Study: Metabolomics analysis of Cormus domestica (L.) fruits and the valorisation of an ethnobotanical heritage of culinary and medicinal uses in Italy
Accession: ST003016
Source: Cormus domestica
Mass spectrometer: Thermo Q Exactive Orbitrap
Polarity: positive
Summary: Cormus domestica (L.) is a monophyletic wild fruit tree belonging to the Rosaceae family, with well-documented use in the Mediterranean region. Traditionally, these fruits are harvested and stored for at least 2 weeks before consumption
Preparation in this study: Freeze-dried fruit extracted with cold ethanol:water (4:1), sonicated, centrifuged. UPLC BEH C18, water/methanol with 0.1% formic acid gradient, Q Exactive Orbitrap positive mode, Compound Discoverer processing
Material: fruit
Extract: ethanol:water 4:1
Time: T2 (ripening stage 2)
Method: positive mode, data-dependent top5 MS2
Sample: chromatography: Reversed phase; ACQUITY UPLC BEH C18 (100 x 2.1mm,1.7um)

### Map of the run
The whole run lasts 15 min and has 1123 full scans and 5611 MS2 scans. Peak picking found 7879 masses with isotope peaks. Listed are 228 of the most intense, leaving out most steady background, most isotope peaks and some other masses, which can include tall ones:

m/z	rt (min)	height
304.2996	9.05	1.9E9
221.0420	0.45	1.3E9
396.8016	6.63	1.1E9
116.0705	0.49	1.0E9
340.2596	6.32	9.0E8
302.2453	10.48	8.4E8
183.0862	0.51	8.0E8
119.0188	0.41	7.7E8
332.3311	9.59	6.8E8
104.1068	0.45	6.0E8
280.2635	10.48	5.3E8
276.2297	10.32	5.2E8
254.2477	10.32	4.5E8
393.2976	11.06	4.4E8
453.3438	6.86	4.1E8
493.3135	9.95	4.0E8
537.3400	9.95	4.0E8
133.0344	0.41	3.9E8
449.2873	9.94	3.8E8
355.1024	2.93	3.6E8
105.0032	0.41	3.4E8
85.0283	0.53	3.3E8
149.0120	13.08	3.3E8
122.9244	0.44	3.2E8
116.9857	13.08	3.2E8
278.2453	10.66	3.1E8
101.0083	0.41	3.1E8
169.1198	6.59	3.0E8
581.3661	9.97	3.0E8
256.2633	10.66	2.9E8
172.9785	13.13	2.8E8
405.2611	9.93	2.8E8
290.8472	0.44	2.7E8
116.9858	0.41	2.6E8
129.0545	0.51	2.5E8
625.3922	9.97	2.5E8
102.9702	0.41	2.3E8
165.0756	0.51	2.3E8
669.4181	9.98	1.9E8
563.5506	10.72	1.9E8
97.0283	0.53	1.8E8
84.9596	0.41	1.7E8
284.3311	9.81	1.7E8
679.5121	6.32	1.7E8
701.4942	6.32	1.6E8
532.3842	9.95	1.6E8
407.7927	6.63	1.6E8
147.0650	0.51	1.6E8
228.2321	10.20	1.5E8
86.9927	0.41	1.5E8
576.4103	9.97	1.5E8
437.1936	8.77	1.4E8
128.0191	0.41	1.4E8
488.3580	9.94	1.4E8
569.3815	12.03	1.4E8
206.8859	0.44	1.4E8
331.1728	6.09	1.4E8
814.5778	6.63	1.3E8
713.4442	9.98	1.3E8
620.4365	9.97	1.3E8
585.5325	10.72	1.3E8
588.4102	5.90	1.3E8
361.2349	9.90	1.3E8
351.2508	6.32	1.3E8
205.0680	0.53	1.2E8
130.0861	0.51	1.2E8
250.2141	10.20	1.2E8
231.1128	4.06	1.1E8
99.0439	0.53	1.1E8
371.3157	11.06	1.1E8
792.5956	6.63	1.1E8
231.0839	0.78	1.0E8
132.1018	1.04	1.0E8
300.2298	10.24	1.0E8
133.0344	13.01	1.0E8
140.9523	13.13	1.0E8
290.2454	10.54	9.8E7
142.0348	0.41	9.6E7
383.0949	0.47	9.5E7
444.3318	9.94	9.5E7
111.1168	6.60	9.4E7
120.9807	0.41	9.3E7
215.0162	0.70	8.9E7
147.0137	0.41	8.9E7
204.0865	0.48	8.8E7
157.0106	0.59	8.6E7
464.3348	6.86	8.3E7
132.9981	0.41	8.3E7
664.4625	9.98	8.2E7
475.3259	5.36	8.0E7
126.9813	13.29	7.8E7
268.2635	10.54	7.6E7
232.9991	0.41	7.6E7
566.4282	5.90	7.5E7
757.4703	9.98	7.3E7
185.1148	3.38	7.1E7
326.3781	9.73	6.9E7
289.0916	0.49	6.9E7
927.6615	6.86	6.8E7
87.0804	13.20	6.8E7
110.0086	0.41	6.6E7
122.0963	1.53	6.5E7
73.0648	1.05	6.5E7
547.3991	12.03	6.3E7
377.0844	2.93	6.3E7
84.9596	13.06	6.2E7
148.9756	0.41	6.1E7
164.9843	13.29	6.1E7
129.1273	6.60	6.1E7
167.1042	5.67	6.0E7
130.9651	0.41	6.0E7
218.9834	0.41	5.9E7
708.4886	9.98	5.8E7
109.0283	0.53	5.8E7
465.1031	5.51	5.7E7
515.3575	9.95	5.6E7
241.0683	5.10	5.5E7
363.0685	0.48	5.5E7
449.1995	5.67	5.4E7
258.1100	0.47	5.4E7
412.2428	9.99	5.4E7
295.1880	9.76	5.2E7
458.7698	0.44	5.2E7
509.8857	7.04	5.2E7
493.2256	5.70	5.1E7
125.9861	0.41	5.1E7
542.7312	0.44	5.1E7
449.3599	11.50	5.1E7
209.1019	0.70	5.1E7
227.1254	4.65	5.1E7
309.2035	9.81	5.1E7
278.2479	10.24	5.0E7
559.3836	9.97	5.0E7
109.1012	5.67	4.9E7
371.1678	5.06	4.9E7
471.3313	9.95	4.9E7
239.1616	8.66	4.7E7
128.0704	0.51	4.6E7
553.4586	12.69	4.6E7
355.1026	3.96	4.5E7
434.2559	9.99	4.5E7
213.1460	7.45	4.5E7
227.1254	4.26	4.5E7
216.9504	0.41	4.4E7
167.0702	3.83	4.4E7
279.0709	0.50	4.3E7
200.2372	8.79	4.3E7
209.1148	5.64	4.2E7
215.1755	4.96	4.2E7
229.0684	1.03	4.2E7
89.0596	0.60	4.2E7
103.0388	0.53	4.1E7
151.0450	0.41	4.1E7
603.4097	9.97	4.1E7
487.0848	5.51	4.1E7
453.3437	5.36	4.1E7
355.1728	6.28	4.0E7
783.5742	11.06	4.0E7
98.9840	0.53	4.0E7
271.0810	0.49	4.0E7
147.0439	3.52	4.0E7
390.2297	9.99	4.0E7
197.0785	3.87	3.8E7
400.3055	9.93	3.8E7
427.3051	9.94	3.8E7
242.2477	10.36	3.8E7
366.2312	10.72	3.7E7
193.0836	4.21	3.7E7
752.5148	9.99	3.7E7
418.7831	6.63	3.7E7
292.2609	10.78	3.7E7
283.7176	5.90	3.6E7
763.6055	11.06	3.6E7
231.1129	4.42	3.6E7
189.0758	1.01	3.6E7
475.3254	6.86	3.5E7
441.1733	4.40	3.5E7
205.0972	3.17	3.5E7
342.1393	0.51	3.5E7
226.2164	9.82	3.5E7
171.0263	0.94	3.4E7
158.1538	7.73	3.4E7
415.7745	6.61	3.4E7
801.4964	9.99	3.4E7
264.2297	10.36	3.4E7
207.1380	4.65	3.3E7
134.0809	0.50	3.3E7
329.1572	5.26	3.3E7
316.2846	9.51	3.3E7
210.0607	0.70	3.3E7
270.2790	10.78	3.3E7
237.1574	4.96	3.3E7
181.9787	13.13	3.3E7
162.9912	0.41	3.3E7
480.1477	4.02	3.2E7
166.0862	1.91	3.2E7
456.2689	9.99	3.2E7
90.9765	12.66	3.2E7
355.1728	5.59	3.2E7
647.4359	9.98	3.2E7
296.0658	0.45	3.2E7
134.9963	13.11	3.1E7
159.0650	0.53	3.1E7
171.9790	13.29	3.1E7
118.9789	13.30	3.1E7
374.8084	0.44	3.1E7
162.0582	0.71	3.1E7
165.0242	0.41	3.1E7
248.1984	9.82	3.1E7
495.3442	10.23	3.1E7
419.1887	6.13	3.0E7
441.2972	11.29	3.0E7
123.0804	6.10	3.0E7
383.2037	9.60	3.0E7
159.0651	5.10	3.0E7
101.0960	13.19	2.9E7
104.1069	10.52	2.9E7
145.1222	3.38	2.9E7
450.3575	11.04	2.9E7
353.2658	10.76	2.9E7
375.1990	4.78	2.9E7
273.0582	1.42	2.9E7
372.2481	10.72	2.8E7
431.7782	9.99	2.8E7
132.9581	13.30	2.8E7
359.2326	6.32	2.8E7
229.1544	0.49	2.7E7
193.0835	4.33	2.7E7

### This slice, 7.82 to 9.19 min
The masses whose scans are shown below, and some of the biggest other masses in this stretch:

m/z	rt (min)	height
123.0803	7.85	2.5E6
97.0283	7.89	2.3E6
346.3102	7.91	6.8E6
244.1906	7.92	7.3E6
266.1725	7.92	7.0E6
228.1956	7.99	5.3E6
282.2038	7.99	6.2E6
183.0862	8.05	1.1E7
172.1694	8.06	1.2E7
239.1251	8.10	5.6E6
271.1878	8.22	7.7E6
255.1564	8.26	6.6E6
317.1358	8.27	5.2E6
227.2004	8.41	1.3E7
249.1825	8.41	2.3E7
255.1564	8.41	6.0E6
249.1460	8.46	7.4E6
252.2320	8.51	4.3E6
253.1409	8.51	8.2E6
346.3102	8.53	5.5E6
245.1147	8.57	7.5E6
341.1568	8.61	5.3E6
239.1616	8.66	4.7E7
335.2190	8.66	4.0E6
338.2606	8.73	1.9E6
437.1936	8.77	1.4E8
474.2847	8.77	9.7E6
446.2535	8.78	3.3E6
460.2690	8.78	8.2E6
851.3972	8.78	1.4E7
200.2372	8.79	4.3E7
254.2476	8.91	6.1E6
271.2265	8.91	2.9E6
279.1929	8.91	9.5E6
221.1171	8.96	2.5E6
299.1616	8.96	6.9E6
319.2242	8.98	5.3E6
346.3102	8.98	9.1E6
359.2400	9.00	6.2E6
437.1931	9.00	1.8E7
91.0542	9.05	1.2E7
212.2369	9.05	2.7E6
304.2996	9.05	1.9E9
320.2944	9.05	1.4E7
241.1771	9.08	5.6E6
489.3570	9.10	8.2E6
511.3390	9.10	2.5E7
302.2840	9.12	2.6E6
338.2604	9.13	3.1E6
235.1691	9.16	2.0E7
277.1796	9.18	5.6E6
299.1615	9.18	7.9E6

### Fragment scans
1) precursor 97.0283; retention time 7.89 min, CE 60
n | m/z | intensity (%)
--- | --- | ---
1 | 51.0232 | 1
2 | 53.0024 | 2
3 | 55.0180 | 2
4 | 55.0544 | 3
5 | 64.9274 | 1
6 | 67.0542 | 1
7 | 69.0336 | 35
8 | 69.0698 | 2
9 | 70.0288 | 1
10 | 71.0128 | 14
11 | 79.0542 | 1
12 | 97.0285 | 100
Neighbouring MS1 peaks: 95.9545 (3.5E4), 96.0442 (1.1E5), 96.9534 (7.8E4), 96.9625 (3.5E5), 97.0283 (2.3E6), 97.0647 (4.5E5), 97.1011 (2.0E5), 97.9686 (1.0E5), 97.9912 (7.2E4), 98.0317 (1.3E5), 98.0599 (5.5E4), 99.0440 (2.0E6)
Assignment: Ion formula C5H5O2+; adduct and structure open. Confidence 1.00.
Assigned peaks:
  53.0024 C3HO+ (C2H4O lost)
  55.0180 C3H3O+ (C2H2O lost)
  69.0336 C4H5O+ (CO lost)
  71.0128 C3H3O2+ (C2H2 lost)
  97.0285 precursor

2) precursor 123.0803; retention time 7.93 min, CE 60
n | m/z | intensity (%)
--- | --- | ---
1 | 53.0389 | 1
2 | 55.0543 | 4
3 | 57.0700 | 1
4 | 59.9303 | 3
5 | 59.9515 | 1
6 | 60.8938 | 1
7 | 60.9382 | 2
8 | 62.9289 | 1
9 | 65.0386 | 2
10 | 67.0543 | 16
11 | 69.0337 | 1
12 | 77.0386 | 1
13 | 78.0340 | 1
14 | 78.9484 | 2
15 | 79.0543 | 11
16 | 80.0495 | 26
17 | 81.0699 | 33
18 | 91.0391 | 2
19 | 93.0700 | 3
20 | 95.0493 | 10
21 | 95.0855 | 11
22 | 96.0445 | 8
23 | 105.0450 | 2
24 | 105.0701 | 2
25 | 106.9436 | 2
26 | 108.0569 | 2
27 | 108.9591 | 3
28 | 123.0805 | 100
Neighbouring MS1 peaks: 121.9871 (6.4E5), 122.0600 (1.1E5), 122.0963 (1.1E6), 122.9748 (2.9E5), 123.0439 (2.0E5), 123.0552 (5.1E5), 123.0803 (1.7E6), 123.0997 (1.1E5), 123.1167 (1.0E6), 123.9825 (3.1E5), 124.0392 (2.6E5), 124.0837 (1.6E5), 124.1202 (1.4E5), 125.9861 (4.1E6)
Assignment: C8H11O+; most likely C8H10O as [M+H]+. No structure assigned. Confidence 0.90.
Assigned peaks:
  53.0389 C4H5+ (C4H6O lost)
  55.0543 C4H7+ (C4H4O lost)
  65.0386 C5H5+ (C3H6O lost)
  67.0543 C5H7+ (C3H4O lost)
  79.0543 C6H7+ (C2H4O lost)
  81.0699 C6H9+ (C2H2O lost)
  93.0700 C7H9+ (CH2O lost)
  95.0493 C6H7O+ (C2H4 lost)
  95.0855 C7H11+ (CO lost)
  105.0701 C8H9+ (H2O lost)
  123.0805 precursor
Structure candidates for C8H10O [M+H]+, most likely first:
  3,4-Xylenol, Cc1ccc(O)cc1C (7%)
  2,6-Xylenol, Cc1cccc(C)c1O (5%)
  2-Methylbenzyl alcohol, Cc1ccccc1CO (4%)
  2,4-dimethylphenol, Cc1ccc(O)c(C)c1 (4%)
  2,3-dimethylphenol, Cc1cccc(O)c1C (3%)
  other (77%)

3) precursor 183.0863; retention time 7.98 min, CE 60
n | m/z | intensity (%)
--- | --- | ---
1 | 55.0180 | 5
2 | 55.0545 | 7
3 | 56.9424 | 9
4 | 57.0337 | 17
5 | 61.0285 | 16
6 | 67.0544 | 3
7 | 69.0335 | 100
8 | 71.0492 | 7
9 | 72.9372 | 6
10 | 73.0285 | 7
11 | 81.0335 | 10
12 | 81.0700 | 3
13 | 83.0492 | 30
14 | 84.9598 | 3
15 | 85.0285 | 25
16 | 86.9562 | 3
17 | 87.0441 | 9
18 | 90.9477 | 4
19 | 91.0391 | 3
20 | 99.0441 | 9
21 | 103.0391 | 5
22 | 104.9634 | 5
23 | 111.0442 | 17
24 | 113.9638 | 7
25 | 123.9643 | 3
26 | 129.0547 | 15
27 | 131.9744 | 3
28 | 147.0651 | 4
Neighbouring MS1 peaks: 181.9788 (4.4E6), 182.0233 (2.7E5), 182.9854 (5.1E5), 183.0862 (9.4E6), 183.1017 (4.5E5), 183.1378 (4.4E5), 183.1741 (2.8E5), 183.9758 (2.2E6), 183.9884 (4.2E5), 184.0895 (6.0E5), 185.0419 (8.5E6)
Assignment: Tentative: Mannitol (C6H14O6, [M+H]+), OCC(O)C(O)C(O)C(O)CO, or a close isomer. Compound class: Organic oxygen compounds > Organooxygen compounds.
Assigned peaks:
  55.0180 C3H3O+
  55.0545 C4H7+
  57.0337 C3H5O+
  61.0285 C2H5O2+
  67.0544 C5H7+
  69.0335 C4H5O+
  71.0492 C4H7O+
  73.0285 C3H5O2+
  81.0335 C5H5O+
  83.0492 C5H7O+
  85.0285 C4H5O2+
  87.0441 C4H7O2+
  91.0391 C3H7O3+ (C3H8O3 lost)
  99.0441 C5H7O2+
  103.0391 C4H7O3+
  111.0442 C6H7O2+
  129.0547 C6H9O3+ (3 H2O lost)
  147.0651 C6H11O4+ (2 H2O lost)

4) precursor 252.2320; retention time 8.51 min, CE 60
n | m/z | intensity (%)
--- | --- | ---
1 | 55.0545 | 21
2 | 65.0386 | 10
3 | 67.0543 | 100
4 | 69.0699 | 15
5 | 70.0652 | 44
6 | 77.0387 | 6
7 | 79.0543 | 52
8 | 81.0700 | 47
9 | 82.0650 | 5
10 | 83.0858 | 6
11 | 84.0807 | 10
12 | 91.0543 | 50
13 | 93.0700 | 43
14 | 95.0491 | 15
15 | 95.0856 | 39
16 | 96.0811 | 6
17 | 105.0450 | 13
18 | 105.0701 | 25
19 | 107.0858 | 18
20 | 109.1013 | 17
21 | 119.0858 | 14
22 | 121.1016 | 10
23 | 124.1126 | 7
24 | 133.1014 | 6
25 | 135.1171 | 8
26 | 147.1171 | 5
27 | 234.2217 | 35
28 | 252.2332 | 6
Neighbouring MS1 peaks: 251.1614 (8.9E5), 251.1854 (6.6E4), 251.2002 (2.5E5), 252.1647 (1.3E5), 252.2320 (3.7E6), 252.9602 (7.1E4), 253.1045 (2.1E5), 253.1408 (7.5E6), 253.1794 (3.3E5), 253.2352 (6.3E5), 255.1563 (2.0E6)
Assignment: C16H30NO+; most likely C16H29NO as [M+H]+. No structure assigned. Confidence 0.86.
Assigned peaks:
  55.0545 C4H7+
  65.0386 C5H5+
  67.0543 C5H7+
  69.0699 C5H9+
  70.0652 C4H8N+
  77.0387 C6H5+
  79.0543 C6H7+
  81.0700 C6H9+
  82.0650 C5H8N+
  83.0858 C6H11+
  84.0807 C5H10N+
  91.0543 C7H7+
  93.0700 C7H9+
  95.0491 C6H7O+
  95.0856 C7H11+
  96.0811 C6H10N+
  105.0701 C8H9+
  107.0858 C8H11+
  109.1013 C8H13+
  119.0858 C9H11+
  121.1016 C9H13+
  124.1126 C8H14N+
  133.1014 C10H13+
  135.1171 C10H15+
  234.2217 C16H28N+ (H2O lost)
  252.2332 precursor

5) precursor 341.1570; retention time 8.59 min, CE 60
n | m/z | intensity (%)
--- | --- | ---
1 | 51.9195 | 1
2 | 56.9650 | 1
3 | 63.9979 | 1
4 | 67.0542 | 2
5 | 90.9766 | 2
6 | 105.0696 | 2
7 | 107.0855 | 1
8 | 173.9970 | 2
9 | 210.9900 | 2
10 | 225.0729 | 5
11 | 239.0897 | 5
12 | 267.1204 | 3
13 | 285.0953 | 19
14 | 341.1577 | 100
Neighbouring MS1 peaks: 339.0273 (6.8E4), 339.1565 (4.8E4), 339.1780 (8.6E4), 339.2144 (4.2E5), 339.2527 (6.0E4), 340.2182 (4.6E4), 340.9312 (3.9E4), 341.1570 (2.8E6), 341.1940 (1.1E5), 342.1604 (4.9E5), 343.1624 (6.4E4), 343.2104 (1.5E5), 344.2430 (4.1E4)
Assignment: C15H26NaO7+; most likely C15H26O7 as [M+Na]+. No structure assigned. Confidence 0.95.
Assigned peaks:
  67.0542 C5H7+
  105.0696 C8H9+
  107.0855 C8H11+
  225.0729 C9H14NaO5+
  239.0897 C10H16NaO5+
  267.1204 C12H20NaO5+ (C3H6O2 lost)
  285.0953 C11H18NaO7+ (C4H8 lost)
  341.1577 precursor

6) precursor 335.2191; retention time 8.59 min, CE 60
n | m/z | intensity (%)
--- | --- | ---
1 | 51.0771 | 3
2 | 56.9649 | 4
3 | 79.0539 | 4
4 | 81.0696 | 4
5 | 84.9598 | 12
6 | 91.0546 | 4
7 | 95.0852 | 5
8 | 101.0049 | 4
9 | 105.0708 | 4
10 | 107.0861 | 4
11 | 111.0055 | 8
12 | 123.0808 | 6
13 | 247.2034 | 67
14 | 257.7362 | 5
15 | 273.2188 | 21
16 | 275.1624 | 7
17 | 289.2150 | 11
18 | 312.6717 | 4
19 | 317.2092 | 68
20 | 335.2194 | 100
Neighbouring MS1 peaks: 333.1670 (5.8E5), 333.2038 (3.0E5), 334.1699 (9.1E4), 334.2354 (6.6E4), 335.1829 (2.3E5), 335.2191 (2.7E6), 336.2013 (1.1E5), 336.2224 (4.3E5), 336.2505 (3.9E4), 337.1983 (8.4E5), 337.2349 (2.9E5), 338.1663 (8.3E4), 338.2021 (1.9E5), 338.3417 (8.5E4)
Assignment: C18H32NaO4+; most likely C18H32O4 as [M+Na]+. No structure assigned. Confidence 0.95.
Assigned peaks:
  79.0539 C6H7+
  81.0696 C6H9+
  91.0546 C7H7+
  95.0852 C7H11+
  105.0708 C8H9+
  107.0861 C8H11+
  111.0055 C3H4NaO3+
  123.0808 C8H11O+
  247.2034 C15H28NaO+ (C3H4O3 lost)
  273.2188 C17H30NaO+ (CH2O3 lost)
  275.1624 C15H24NaO3+ (C3H8O lost)
  289.2150 C17H30NaO2+ (CH2O2 lost)
  317.2092 C18H30NaO3+ (H2O lost)
  335.2194 precursor

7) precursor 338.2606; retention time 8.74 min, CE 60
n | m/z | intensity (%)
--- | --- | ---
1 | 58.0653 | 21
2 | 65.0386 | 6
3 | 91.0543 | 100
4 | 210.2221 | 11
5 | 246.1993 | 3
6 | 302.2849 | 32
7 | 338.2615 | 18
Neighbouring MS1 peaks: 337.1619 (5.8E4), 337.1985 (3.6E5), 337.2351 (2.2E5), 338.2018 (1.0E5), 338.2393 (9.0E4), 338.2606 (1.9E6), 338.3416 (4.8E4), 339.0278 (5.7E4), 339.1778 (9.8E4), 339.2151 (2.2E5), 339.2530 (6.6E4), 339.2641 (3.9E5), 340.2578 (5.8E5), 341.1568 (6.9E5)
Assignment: Ion formula C21H37ClN+; adduct and structure open. Confidence 1.00. Likely class: Benzene and substituted derivatives.
Assigned peaks:
  58.0653 C3H8N+
  65.0386 C5H5+
  91.0543 C7H7+
  210.2221 C14H28N+
  302.2849 C21H36N+ (HCl lost)
  338.2615 precursor

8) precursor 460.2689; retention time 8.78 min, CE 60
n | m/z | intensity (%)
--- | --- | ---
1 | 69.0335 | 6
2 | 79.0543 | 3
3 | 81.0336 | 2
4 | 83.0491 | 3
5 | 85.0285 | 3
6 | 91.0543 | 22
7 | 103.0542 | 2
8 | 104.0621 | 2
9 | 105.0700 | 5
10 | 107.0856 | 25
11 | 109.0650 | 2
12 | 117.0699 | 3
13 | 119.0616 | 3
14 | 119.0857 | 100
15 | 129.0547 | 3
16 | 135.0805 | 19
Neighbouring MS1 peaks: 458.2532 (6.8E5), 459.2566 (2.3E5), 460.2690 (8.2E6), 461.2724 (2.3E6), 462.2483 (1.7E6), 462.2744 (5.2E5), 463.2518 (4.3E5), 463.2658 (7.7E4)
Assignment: Precursor ion composition C26H38NO6+; no structure assigned.
Assigned peaks:
  69.0335 C4H5O+
  91.0543 C7H7+
  105.0700 C8H9+
  107.0856 C8H11+
  119.0857 C9H11+
  135.0805 C9H11O+

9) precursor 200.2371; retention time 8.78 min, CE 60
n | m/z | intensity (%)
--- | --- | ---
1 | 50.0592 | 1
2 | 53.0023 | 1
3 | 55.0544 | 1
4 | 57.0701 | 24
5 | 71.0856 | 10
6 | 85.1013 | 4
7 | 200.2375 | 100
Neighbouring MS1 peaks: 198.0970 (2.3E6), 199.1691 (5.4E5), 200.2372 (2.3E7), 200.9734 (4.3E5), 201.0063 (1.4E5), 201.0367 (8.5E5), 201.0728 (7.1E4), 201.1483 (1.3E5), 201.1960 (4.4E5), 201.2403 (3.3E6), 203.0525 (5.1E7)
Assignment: Ion formula C13H30N+; adduct and structure open. Confidence 1.00.
Assigned peaks:
  57.0701 C4H9+
  71.0856 C5H11+
  85.1013 C6H13+
  200.2375 precursor

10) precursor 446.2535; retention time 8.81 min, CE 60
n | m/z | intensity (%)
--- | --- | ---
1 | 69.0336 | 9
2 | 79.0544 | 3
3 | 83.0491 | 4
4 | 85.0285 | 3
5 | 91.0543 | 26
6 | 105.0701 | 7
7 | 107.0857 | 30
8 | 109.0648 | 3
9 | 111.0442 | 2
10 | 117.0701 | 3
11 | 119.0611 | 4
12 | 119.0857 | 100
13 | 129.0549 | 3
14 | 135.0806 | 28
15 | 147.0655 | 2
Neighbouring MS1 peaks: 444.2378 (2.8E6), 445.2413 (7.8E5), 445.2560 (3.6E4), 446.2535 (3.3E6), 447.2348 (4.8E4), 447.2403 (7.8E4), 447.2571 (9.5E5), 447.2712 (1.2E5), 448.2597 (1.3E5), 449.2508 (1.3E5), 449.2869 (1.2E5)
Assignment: Ion formula C25H36NO6+; adduct and structure open. Confidence 1.00.
Assigned peaks:
  69.0336 C4H5O+
  91.0543 C7H7+
  105.0701 C8H9+
  107.0857 C8H11+
  119.0857 C9H11+
  135.0806 C9H11O+

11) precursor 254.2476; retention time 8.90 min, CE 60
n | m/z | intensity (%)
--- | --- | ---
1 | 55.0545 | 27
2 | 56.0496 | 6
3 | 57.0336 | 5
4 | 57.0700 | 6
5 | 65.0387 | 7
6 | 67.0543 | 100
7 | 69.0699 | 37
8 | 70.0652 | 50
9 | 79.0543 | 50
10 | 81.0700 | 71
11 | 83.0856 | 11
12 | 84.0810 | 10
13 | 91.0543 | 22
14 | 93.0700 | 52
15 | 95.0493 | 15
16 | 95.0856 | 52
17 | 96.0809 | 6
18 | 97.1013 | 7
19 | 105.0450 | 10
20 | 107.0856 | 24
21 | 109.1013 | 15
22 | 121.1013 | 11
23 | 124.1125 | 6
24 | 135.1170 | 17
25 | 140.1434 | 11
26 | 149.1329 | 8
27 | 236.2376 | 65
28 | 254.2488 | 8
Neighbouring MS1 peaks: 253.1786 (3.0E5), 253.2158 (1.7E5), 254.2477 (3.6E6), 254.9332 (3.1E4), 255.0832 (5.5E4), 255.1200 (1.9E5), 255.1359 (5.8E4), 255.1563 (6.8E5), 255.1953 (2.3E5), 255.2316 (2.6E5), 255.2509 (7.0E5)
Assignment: C16H32NO+; most likely C16H31NO as [M+H]+. No structure assigned. Confidence 0.97.
Assigned peaks:
  55.0545 C4H7+
  56.0496 C3H6N+
  57.0336 C3H5O+
  57.0700 C4H9+
  65.0387 C5H5+
  67.0543 C5H7+
  69.0699 C5H9+
  70.0652 C4H8N+
  79.0543 C6H7+
  81.0700 C6H9+
  83.0856 C6H11+
  84.0810 C5H10N+
  91.0543 C7H7+
  93.0700 C7H9+
  95.0493 C6H7O+
  95.0856 C7H11+
  96.0809 C6H10N+
  97.1013 C7H13+
  107.0856 C8H11+
  109.1013 C8H13+
  121.1013 C9H13+
  124.1125 C8H14N+
  135.1170 C10H15+
  140.1434 C9H18N+
  236.2376 C16H30N+ (H2O lost)
  254.2488 precursor

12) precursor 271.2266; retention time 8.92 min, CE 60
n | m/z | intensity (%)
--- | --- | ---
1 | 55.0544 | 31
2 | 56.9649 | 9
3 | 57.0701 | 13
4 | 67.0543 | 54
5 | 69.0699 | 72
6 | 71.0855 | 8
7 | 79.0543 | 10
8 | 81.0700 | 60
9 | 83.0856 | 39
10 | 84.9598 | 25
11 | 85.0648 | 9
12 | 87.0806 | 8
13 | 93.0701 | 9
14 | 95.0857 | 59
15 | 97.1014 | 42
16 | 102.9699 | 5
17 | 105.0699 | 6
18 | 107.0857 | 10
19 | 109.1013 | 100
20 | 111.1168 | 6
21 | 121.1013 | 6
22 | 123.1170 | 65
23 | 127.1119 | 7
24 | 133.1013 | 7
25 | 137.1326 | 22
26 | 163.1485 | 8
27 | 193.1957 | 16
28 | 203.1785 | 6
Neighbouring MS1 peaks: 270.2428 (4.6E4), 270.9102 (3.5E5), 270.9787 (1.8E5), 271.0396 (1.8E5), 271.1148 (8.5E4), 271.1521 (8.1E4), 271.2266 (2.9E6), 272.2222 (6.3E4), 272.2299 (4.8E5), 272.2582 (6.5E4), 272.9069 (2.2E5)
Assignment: Ion formula C16H31O3+; adduct and structure open. Confidence 1.00.
Assigned peaks:
  55.0544 C4H7+
  57.0701 C4H9+
  67.0543 C5H7+
  69.0699 C5H9+
  71.0855 C5H11+
  79.0543 C6H7+
  81.0700 C6H9+
  83.0856 C6H11+
  85.0648 C5H9O+
  87.0806 C5H11O+
  93.0701 C7H9+
  95.0857 C7H11+
  97.1014 C7H13+
  105.0699 C8H9+
  107.0857 C8H11+
  109.1013 C8H13+
  111.1168 C8H15+
  121.1013 C9H13+
  123.1170 C9H15+
  127.1119 C8H15O+
  133.1013 C10H13+
  137.1326 C10H17+
  193.1957 C14H25+ (C2H6O3 lost)

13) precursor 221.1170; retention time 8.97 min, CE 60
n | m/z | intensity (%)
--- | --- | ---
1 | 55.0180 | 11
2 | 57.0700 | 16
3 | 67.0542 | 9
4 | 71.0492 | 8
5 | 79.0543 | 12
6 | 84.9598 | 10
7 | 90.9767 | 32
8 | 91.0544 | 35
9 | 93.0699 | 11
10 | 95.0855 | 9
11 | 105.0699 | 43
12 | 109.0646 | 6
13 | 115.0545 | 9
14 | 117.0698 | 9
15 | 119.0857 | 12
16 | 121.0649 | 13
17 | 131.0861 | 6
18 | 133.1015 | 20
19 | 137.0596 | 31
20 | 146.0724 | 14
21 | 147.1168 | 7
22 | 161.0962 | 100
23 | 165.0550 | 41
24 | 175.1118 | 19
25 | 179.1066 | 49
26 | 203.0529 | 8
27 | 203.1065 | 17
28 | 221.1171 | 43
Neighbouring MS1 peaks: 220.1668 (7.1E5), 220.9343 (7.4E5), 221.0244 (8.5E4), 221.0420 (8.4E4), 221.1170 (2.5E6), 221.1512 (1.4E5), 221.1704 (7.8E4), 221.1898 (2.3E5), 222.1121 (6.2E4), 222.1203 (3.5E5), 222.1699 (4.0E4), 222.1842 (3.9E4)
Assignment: Ion formula C13H17O3+; adduct and structure open. Confidence 1.00.
Assigned peaks:
  55.0180 C3H3O+
  57.0700 C4H9+
  67.0542 C5H7+
  71.0492 C4H7O+
  79.0543 C6H7+
  91.0544 C7H7+
  93.0699 C7H9+
  95.0855 C7H11+
  105.0699 C8H9+
  109.0646 C7H9O+
  115.0545 C9H7+
  117.0698 C9H9+
  119.0857 C9H11+
  121.0649 C8H9O+
  131.0861 C10H11+ (C3H6O3 lost)
  133.1015 C10H13+ (C3H4O3 lost)
  137.0596 C8H9O2+ (C5H8O lost)
  146.0724 C10H10O+•
  147.1168 C11H15+ (C2H2O3 lost)
  161.0962 C11H13O+ (C2H4O2 lost)
  165.0550 C9H9O3+ (C4H8 lost)
  175.1118 C12H15O+ (CH2O2 lost)
  179.1066 C11H15O2+ (C2H2O lost)
  203.1065 C13H15O2+ (H2O lost)
  221.1171 precursor

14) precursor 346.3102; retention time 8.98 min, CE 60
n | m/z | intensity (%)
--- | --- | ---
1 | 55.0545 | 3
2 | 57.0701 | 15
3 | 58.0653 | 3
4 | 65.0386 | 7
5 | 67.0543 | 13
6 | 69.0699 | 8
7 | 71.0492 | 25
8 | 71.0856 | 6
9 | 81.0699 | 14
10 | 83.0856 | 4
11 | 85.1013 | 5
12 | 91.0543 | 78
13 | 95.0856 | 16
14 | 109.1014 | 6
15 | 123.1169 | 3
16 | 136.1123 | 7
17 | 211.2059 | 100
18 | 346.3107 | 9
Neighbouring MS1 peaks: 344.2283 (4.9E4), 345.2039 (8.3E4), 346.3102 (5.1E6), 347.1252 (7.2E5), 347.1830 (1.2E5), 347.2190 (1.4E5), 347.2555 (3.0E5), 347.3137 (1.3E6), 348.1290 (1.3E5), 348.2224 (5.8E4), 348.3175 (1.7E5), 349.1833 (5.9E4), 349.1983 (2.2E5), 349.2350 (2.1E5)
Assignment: C23H40NO+; most likely C23H40NO as [M]+. No structure assigned. Confidence 0.94. Likely class: Benzene and substituted derivatives.
Assigned peaks:
  57.0701 C4H9+
  65.0386 C5H5+
  67.0543 C5H7+
  69.0699 C5H9+
  71.0492 C4H7O+
  71.0856 C5H11+
  81.0699 C6H9+
  85.1013 C6H13+
  91.0543 C7H7+
  95.0856 C7H11+
  109.1014 C8H13+
  136.1123 C9H14N+
  211.2059 C14H27O+
  346.3107 precursor
Structure candidates for C23H40NO [M]+, most likely first:
  CCCCCCCCCCC(=O)CCC[N+](C)(C)Cc1ccccc1 (in silico) (17%)
  other (83%)

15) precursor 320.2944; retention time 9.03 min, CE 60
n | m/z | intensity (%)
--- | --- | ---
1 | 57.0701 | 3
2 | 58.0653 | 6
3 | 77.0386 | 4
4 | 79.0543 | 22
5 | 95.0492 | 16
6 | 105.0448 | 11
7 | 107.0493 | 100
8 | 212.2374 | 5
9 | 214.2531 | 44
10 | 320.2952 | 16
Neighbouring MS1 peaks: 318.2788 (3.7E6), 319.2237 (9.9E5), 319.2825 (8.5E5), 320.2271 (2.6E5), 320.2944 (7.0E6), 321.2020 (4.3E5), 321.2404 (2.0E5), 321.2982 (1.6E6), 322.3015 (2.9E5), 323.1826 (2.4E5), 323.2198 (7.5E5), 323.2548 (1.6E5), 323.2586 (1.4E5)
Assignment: C21H38NO+; most likely C21H38NO as [M]+. No structure assigned. Confidence 0.84.
Assigned peaks:
  58.0653 C3H8N+
  79.0543 C6H7+
  95.0492 C6H7O+
  107.0493 C7H7O+
  212.2374 C14H30N+
  214.2531 C14H32N+
  320.2952 precursor
Structure candidates for C21H38NO [M]+, most likely first:
  dodecyl-[(3-hydroxyphenyl)methyl]-dimethylazanium, CCCCCCCCCCCC[N+](C)(C)Cc1cccc(O)c1 (15%)
  CCCCCCCCCCCC[N+](C)(C)Cc1ccc(O)cc1 (in silico) (14%)
  dodecyl-[(2-hydroxyphenyl)methyl]-dimethylazanium, CCCCCCCCCCCC[N+](C)(C)Cc1ccccc1O (12%)
  other (59%)

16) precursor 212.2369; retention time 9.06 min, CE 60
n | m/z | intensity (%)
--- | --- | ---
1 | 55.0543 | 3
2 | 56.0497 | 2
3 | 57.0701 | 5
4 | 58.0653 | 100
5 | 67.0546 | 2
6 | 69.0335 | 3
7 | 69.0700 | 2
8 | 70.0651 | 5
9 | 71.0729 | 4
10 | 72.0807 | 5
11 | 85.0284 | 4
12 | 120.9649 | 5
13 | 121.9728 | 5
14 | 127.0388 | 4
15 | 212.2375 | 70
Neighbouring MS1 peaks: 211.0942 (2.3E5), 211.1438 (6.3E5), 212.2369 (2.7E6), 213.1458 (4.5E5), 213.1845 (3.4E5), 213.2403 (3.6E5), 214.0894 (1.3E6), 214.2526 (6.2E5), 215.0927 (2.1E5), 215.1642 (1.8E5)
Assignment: Ion formula C14H30N+; adduct and structure open. Confidence 0.91.
Assigned peaks:
  57.0701 C4H9+
  58.0653 C3H8N+
  70.0651 C4H8N+
  72.0807 C4H10N+
  212.2375 precursor
Structure candidates, most likely first:
  CCCCCCCCC1CCC[N+]1(C)C as [M]+ (in silico) (11%)
  CCCCCCCCCCC1C[N+]1(C)C as [M]+ (in silico) (5%)
  1-(dimethylamino)dodecan-2-ol, CCCCCCCCCCC(O)CN(C)C as [M+H-H2O]+ (3%)
  other (81%)

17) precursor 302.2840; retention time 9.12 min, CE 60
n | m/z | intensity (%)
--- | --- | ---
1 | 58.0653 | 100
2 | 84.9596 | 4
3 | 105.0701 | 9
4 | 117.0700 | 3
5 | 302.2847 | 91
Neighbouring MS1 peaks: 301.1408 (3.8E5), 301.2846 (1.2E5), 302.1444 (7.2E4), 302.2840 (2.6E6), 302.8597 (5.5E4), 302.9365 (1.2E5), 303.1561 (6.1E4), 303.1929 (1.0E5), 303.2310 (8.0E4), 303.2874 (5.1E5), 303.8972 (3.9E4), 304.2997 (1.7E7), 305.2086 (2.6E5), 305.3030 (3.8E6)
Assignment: Ion formula C21H36N+; adduct and structure open. Confidence 0.99.
Assigned peaks:
  58.0653 C3H8N+
  105.0701 C8H9+
  302.2847 precursor

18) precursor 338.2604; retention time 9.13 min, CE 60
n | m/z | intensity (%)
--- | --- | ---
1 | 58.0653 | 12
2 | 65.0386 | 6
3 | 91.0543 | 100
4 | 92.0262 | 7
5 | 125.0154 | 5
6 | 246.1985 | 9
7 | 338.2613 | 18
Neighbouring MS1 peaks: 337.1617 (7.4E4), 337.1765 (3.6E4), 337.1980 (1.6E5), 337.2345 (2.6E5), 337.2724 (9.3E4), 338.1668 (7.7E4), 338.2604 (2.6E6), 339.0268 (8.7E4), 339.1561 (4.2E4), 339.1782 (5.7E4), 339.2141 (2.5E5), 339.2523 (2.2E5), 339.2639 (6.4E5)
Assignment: Ion formula C21H37ClN+; adduct and structure open. Confidence 1.00. Likely class: Benzene and substituted derivatives.
Assigned peaks:
  58.0653 C3H8N+
  65.0386 C5H5+
  91.0543 C7H7+
  92.0262 C3H7ClN+
  125.0154 C7H6Cl+
  246.1985 C14H29ClN+ (C7H8 lost)
  338.2613 precursor

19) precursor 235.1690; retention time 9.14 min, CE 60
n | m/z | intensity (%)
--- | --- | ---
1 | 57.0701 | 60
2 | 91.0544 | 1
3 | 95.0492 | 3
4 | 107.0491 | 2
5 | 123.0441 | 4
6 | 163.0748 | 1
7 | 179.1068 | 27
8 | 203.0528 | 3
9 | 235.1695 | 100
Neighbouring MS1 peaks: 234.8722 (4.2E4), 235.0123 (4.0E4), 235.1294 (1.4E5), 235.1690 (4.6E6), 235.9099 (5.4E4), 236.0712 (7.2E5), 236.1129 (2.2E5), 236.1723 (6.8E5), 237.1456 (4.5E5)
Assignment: Ion formula C15H23O2+; adduct and structure open. Confidence 1.00.
Assigned peaks:
  57.0701 C4H9+
  95.0492 C6H7O+
  123.0441 C7H7O2+
  179.1068 C11H15O2+ (C4H8 lost)
  235.1695 precursor

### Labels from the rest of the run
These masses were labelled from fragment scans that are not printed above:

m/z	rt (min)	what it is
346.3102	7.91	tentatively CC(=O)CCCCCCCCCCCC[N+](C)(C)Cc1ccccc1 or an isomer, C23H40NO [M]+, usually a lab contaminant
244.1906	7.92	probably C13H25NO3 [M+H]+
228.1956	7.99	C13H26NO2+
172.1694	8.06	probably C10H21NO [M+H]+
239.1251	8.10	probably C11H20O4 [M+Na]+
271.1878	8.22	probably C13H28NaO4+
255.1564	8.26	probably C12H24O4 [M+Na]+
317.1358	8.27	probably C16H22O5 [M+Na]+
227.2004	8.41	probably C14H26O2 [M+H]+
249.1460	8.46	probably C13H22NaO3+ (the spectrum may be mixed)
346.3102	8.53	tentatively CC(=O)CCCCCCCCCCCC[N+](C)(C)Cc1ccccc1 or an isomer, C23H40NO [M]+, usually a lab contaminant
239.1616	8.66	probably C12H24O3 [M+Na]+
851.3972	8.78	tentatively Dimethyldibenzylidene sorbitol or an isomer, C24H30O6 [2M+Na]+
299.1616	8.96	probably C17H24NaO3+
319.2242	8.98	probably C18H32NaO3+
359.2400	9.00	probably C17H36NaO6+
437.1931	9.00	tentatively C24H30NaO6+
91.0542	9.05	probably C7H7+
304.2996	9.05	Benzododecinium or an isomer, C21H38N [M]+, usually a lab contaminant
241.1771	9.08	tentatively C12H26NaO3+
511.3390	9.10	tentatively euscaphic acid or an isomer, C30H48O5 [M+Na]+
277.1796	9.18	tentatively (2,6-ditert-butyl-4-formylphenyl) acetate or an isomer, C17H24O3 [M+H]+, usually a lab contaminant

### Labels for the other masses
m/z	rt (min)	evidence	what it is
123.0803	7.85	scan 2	probably C8H10O [M+H]+
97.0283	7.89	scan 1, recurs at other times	C5H5O2+ (perhaps background, or a peak's tail)
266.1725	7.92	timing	probably [M+Na]+ of the molecule that gives 244.1906 (C13H25NO3)
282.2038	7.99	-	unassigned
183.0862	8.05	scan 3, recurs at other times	tentatively Mannitol or an isomer, C6H14O6 [M+H]+ (perhaps background, or a peak's tail)
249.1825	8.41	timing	probably [M+Na]+ of the molecule that gives 227.2004 (C14H26O2)
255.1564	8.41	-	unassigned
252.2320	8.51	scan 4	probably C16H29NO [M+H]+
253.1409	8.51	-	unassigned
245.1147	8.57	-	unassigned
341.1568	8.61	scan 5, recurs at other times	probably C15H26O7 [M+Na]+ (perhaps background, or a peak's tail)
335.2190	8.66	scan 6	probably C18H32O4 [M+Na]+
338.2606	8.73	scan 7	C21H37ClN+
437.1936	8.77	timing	probably [M+Na]+ of the molecule that gives 851.3972 (tentatively Dimethyldibenzylidene sorbitol or an isomer)
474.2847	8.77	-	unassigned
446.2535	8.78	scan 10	C25H36NO6+
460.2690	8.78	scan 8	C26H38NO6+
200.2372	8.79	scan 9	C13H30N+
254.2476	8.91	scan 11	probably C16H31NO [M+H]+
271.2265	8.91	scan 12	C16H31O3+
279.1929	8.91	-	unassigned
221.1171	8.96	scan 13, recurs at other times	C13H17O3+ (perhaps background, or a peak's tail)
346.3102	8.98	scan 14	probably C23H40NO [M]+
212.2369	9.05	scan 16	C14H30N+
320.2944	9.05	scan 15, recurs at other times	probably C21H38NO [M]+ (perhaps background, or a peak's tail)
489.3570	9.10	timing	probably [M+H]+ of the molecule that gives 511.3390 (tentatively euscaphic acid or an isomer)
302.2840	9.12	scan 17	C21H36N+
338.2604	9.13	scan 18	C21H37ClN+
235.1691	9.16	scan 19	C15H23O2+
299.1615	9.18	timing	probably [M+Na]+ of the molecule that gives 277.1796 (tentatively (2,6-ditert-butyl-4-formylphenyl) acetate or an isomer), usually a lab contaminant

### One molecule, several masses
- At 7.92 min, 2 masses probably come from one molecule, C13H25NO3: 244.1906 [M+H]+ and 266.1725 [M+Na]+.
- At 8.41 min, 2 masses probably come from one molecule, C14H26O2: 227.2004 [M+H]+ and 249.1825 [M+Na]+.
- At 8.78 min, 2 masses probably come from one molecule, tentatively Dimethyldibenzylidene sorbitol or an isomer (C24H30O6): 851.3972 [2M+Na]+ and 437.1936 [M+Na]+.
- At 9.10 min, 2 masses probably come from one molecule, tentatively euscaphic acid or an isomer (C30H48O5): 511.3390 [M+Na]+ and 489.3570 [M+H]+.
- At 9.18 min, 2 masses probably come from one molecule, tentatively (2,6-ditert-butyl-4-formylphenyl) acetate or an isomer (C17H24O3), usually a lab contaminant: 277.1796 [M+H]+ and 299.1615 [M+Na]+.